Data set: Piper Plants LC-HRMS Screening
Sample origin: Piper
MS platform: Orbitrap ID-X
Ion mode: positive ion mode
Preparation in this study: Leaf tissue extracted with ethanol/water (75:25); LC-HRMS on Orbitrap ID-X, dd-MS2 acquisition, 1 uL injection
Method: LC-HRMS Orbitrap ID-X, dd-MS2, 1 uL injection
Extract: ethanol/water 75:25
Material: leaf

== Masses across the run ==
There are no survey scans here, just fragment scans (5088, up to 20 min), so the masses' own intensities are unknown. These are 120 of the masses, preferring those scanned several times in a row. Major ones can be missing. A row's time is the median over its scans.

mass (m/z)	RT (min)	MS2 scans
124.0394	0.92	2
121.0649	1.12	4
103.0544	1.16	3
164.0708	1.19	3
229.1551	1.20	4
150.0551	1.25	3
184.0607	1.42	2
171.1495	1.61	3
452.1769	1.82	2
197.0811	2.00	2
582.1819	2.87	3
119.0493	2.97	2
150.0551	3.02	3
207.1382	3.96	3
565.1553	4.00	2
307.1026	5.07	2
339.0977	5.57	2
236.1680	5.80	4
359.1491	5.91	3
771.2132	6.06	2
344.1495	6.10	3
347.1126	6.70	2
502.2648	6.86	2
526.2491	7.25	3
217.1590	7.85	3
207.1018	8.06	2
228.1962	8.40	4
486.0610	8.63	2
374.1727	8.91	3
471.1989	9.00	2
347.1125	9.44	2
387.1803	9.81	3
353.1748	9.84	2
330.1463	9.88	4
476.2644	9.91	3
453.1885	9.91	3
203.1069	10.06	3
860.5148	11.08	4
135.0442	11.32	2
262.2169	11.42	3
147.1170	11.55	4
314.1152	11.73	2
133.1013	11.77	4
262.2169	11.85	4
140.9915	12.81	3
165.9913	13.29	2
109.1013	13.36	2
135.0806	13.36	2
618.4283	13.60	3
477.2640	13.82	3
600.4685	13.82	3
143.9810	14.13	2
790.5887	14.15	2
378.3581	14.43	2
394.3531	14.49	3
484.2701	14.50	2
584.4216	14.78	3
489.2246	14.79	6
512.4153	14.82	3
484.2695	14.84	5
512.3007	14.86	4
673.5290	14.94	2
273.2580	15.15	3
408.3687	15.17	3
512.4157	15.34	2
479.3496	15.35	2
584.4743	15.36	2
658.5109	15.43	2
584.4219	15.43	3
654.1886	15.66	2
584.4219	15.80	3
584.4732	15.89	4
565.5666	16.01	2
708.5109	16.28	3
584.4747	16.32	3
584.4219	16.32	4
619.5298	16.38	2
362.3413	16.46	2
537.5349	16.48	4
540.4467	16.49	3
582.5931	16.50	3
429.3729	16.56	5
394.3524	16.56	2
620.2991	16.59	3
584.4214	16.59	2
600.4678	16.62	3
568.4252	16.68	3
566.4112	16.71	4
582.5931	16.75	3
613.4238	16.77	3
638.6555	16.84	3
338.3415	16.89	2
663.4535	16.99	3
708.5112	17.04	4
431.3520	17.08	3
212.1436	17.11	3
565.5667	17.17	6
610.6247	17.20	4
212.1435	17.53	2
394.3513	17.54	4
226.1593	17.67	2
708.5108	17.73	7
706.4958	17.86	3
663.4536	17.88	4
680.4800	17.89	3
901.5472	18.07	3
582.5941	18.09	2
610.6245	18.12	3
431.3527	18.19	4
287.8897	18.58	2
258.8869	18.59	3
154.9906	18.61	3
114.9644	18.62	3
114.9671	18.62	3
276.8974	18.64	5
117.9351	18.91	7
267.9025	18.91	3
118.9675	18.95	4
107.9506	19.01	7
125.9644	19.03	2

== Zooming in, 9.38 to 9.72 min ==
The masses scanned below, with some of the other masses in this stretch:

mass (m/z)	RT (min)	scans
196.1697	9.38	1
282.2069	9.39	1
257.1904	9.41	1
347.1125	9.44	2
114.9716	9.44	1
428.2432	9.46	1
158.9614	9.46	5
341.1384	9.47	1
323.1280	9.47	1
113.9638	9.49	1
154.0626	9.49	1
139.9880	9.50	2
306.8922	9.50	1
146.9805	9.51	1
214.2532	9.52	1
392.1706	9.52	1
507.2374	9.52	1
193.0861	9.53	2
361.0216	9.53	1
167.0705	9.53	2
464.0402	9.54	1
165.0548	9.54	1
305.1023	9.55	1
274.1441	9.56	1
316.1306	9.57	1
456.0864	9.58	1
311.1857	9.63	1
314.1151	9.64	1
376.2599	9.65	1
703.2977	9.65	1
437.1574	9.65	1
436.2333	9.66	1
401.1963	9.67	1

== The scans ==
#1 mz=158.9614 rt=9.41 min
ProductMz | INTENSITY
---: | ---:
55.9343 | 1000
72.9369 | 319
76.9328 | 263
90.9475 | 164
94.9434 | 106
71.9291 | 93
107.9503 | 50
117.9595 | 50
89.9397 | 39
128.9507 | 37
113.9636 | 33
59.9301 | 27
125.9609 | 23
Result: Reads as salt cluster ion.

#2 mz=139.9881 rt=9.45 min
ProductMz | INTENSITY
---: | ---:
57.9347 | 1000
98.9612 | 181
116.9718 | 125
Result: Reads as inorganic or metal-containing ion.

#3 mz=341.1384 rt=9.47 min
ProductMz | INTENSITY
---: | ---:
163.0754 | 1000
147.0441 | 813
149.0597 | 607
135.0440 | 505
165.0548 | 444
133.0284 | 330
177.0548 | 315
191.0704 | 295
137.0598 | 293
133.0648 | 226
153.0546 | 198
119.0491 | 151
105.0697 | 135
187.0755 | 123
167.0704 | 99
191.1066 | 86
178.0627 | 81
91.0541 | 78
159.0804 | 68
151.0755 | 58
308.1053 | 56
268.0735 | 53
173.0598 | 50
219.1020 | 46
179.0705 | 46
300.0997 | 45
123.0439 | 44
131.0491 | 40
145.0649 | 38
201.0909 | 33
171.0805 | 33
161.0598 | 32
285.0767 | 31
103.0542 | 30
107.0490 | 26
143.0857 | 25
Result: Composition C20H21O5+; not identified further.
Peak formulas, by exact mass:
- 91.0541: C7H7+
- 105.0697: C8H9+
- 119.0491: C8H7O+
- 123.0439: C7H7O2+
- 133.0284: C8H5O2+
- 133.0648: C9H9O+
- 135.0440: C8H7O2+
- 137.0598: C8H9O2+
- 147.0441: C9H7O2+
- 149.0597: C9H9O2+
- 151.0755: C9H11O2+
- 153.0546: C8H9O3+
- 159.0804: C11H11O+
- 163.0754: C10H11O2+
- 165.0548: C9H9O3+
- 167.0704: C9H11O3+
- 173.0598: C11H9O2+
- 177.0548: C10H9O3+
- 179.0705: C10H11O3+
- 187.0755: C12H11O2+
- 191.0704: C11H11O3+
- 191.1066: C12H15O2+
- 219.1020: C13H15O3+
Possible structures for C20H20O5 [M+H]+ (probability):
- Futoenone, COC1=CC23CC(CC(c4ccc5c(c4)OCO5)C2C)OC3=CC1=O, p=0.05
- Burchellin, C=CCC12C=C(OC)C(=O)C=C1OC(c1ccc3c(c1)OCO3)C2C, p=0.04
- C=CCC12C(=O)C=C(OC)C(=O)C1C(c1ccc3c(c1)OCO3)C2C, p=0.03
- other, p=0.88

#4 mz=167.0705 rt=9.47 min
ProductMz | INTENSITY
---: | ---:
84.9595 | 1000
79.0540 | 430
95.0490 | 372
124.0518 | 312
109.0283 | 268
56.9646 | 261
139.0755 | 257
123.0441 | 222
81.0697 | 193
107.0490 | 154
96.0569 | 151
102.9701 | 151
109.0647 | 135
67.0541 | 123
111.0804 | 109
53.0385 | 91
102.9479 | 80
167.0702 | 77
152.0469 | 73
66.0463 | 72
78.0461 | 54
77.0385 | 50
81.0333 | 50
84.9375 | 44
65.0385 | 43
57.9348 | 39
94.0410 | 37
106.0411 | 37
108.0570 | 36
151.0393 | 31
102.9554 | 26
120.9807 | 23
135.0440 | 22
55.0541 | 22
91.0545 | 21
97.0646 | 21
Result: Likely formula C9H10O3 ([M+H]+, ion C9H11O3+).
Peak formulas, by exact mass:
- 53.0385: C4H5+
- 65.0385: C5H5+
- 67.0541: C5H7+
- 77.0385: C6H5+ (loss of C3H6O3)
- 79.0540: C6H7+ (loss of C3H4O3)
- 81.0333: C5H5O+ (loss of C4H6O2)
- 81.0697: C6H9+ (loss of C3H2O3)
- 95.0490: C6H7O+ (loss of C3H4O2)
- 107.0490: C7H7O+ (loss of C2H4O2)
- 109.0283: C6H5O2+ (loss of C3H6O)
- 109.0647: C7H9O+ (loss of C2H2O2)
- 111.0804: C7H11O+ (loss of C2O2)
- 123.0441: C7H7O2+ (loss of C2H4O)
- 124.0518: C7H8O2+•
- 139.0755: C8H11O2+ (loss of CO)
- 167.0702: C9H11O3+ (precursor)
Possible structures for C9H10O3 [M+H]+ (probability):
- 3,4-Dimethoxybenzaldehyde, COc1ccc(C=O)cc1OC, p=0.11
- 2,4-Dimethoxybenzaldehyde, COc1ccc(C=O)c(OC)c1, p=0.07
- other, p=0.82

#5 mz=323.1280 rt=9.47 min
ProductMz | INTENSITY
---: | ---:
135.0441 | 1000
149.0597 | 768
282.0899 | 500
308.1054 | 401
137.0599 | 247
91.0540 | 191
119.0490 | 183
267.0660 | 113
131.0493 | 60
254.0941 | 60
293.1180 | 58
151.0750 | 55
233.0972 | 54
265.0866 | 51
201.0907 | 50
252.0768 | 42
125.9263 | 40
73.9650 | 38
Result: Composition C20H19O4+; not identified further.
Peak formulas, by exact mass:
- 91.0540: C7H7+
- 119.0490: C8H7O+
- 131.0493: C9H7O+
- 135.0441: C8H7O2+
- 137.0599: C8H9O2+
- 149.0597: C9H9O2+
- 151.0750: C9H11O2+
- 201.0907: C13H13O2+
- 265.0866: C17H13O3+ (loss of C3H6O)
- 293.1180: C19H17O3+ (loss of CH2O)
Possible structures for C20H20O5 [M+H-H2O]+ (probability):
- Zuonin A, CC1C(c2ccc3c(c2)OCO3)OC(c2ccc3c(c2)OCO3)C1C, p=0.17
- CC1C(O)c2ccc3c(c2C(c2ccc4c(c2)OCO4)C1C)OCO3, p=0.06
- other, p=0.77

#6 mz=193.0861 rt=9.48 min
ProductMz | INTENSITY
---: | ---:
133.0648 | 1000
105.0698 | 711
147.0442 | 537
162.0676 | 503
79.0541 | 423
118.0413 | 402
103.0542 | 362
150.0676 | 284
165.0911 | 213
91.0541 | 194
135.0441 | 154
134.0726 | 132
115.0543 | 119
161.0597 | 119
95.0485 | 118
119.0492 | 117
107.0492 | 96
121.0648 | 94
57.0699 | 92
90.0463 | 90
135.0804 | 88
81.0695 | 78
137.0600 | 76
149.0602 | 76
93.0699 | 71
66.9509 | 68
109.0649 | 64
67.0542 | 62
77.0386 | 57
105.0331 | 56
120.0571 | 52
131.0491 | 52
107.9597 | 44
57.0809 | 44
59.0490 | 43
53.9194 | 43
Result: Composition C11H13O3+; not identified further.
Peak formulas, by exact mass:
- 57.0699: C4H9+
- 59.0490: C3H7O+
- 67.0542: C5H7+
- 77.0386: C6H5+
- 79.0541: C6H7+
- 81.0695: C6H9+
- 91.0541: C7H7+
- 93.0699: C7H9+
- 95.0485: C6H7O+ (loss of C5H6O2)
- 103.0542: C8H7+ (loss of C3H6O3)
- 105.0331: C7H5O+ (loss of C4H8O2)
- 105.0698: C8H9+ (loss of C3H4O3)
- 107.0492: C7H7O+ (loss of C4H6O2)
- 109.0649: C7H9O+ (loss of C4H4O2)
- 115.0543: C9H7+ (loss of C2H6O3)
- 118.0413: C8H6O+•
- 119.0492: C8H7O+ (loss of C3H6O2)
- 121.0648: C8H9O+ (loss of C3H4O2)
- 131.0491: C9H7O+ (loss of C2H6O2)
- 133.0648: C9H9O+ (loss of C2H4O2)
- 134.0726: C9H10O+•
- 135.0441: C8H7O2+ (loss of C3H6O)
- 135.0804: C9H11O+ (loss of C2H2O2)
- 137.0600: C8H9O2+ (loss of C3H4O)
- 147.0442: C9H7O2+ (loss of C2H6O)
- 149.0602: C9H9O2+ (loss of C2H4O)
- 150.0676: C9H10O2+•
- 161.0597: C10H9O2+ (loss of CH4O)
- 162.0676: C10H10O2+•
- 165.0911: C10H13O2+ (loss of CO)
Possible structures for C11H12O3 [M+H]+ (probability):
- 5,7-dimethoxy-2-methyl-1-benzofuran, COc1cc(OC)c2oc(C)cc2c1, p=0.07
- 5,6-dimethoxy-3-methyl-1-benzofuran, COc1cc2occ(C)c2cc1OC, p=0.05
- other, p=0.88

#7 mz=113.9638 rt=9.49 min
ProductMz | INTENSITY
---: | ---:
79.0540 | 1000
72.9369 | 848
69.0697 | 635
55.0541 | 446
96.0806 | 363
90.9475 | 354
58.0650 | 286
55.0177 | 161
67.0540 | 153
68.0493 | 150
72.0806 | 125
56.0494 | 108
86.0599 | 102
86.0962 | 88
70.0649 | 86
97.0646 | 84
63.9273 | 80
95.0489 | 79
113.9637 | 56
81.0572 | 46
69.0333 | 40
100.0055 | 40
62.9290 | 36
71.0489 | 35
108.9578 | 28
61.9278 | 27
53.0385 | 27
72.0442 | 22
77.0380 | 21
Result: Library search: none. Formula: undetermined.

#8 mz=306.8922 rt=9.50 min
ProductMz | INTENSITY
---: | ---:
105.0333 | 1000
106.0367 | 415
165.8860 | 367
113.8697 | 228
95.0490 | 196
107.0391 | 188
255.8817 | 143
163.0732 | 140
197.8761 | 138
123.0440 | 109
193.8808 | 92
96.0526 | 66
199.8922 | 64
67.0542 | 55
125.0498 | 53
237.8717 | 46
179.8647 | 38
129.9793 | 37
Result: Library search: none. Formula: undetermined. By mass alone: 95.0490 C6H7O+, 67.0542 C5H7+.

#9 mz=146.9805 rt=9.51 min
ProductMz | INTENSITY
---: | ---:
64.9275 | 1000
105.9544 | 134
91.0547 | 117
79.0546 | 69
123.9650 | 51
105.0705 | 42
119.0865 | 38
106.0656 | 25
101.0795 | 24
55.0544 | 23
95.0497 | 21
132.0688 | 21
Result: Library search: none. Formula: undetermined.

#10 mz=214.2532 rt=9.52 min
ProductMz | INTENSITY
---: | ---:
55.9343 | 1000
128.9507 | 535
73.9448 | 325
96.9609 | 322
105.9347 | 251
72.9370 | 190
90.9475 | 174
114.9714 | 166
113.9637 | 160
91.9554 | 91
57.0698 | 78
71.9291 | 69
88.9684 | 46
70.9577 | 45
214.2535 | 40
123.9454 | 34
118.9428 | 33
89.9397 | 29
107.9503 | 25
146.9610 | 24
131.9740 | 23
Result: Reads as inorganic or metal-containing ion.

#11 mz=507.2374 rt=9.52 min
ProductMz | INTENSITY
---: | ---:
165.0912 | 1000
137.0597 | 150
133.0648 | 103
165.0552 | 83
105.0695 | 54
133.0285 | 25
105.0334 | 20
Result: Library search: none. Formula: undetermined. By mass alone: 165.0912 C10H13O2+, 137.0597 C8H9O2+, 105.0695 C8H9+.

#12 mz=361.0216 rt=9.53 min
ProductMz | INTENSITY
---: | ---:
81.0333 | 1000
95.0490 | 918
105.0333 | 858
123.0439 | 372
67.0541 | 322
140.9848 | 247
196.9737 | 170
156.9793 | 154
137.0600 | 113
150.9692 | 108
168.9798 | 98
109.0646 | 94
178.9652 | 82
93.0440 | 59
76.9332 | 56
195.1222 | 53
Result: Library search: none. Formula: undetermined. By mass alone: 137.0600 C8H9O2+, 123.0439 C7H7O2+, 109.0646 C7H9O+, 95.0490 C6H7O+, 81.0333 C5H5O+, 67.0541 C5H7+.

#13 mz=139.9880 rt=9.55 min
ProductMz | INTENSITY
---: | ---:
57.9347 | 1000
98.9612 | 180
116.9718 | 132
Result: Reads as inorganic or metal-containing ion.

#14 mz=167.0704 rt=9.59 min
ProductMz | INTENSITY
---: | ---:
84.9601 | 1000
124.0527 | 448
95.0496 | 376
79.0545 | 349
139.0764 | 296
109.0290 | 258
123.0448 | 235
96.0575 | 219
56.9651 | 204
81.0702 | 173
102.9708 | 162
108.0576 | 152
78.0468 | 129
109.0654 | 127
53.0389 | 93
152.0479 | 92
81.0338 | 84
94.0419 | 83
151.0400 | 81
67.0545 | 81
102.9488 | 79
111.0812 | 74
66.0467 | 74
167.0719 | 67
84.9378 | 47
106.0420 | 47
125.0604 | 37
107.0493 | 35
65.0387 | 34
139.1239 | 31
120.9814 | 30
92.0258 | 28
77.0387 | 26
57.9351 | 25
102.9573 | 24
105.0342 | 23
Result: Composition C9H11O3+; not identified further. May be an in-source fragment.
Peak formulas, by exact mass:
- 53.0389: C4H5+
- 67.0545: C5H7+
- 78.0468: C6H6+•
- 79.0545: C6H7+ (loss of C3H4O3)
- 81.0338: C5H5O+ (loss of C4H6O2)
- 81.0702: C6H9+ (loss of C3H2O3)
- 95.0496: C6H7O+ (loss of C3H4O2)
- 108.0576: C7H8O+•
- 109.0290: C6H5O2+ (loss of C3H6O)
- 109.0654: C7H9O+ (loss of C2H2O2)
- 111.0812: C7H11O+ (loss of C2O2)
- 123.0448: C7H7O2+ (loss of C2H4O)
- 124.0527: C7H8O2+•
- 167.0719: C9H11O3+ (precursor)

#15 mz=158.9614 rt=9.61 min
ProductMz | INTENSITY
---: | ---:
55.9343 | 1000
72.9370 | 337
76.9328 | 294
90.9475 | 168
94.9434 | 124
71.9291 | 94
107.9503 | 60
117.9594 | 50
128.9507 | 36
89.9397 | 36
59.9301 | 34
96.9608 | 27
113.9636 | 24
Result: Reads as salt cluster ion.

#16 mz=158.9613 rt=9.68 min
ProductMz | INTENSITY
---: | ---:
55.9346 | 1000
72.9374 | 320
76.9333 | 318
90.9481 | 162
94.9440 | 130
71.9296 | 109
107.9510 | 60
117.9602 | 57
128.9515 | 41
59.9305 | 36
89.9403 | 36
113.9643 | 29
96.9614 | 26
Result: Reads as salt cluster ion.

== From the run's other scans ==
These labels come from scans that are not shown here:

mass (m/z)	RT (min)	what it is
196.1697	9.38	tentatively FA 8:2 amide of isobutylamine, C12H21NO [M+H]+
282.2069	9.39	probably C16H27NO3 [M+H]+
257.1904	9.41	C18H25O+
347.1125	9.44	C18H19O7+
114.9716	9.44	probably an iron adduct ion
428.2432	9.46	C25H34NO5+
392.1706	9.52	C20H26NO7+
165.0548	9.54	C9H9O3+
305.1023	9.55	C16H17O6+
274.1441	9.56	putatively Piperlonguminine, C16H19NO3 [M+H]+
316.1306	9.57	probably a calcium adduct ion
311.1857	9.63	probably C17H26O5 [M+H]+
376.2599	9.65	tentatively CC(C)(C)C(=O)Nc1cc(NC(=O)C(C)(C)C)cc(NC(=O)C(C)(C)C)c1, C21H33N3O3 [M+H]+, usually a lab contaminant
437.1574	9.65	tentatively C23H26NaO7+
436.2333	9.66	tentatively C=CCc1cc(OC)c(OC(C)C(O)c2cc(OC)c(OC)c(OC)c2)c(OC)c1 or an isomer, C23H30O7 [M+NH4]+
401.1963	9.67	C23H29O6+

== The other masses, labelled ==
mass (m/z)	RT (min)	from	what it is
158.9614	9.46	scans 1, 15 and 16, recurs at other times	probably a salt cluster ion (perhaps background, or a peak's tail)
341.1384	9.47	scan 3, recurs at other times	C20H21O5+ (perhaps background, or a peak's tail)
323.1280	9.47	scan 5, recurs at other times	C20H19O4+ (perhaps background, or a peak's tail)
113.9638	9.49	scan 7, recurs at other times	unassigned (perhaps background, or a peak's tail)
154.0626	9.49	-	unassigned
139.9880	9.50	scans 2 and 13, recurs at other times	probably an inorganic or metal-containing ion (perhaps background, or a peak's tail)
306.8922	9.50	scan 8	unassigned
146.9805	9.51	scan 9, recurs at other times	unassigned (perhaps background, or a peak's tail)
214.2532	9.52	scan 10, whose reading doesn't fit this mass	unassigned
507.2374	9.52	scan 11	unassigned
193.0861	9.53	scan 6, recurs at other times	C11H13O3+ (perhaps background, or a peak's tail)
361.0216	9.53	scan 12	unassigned
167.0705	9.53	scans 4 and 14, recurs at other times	probably C9H10O3 [M+H]+ (perhaps background, or a peak's tail)
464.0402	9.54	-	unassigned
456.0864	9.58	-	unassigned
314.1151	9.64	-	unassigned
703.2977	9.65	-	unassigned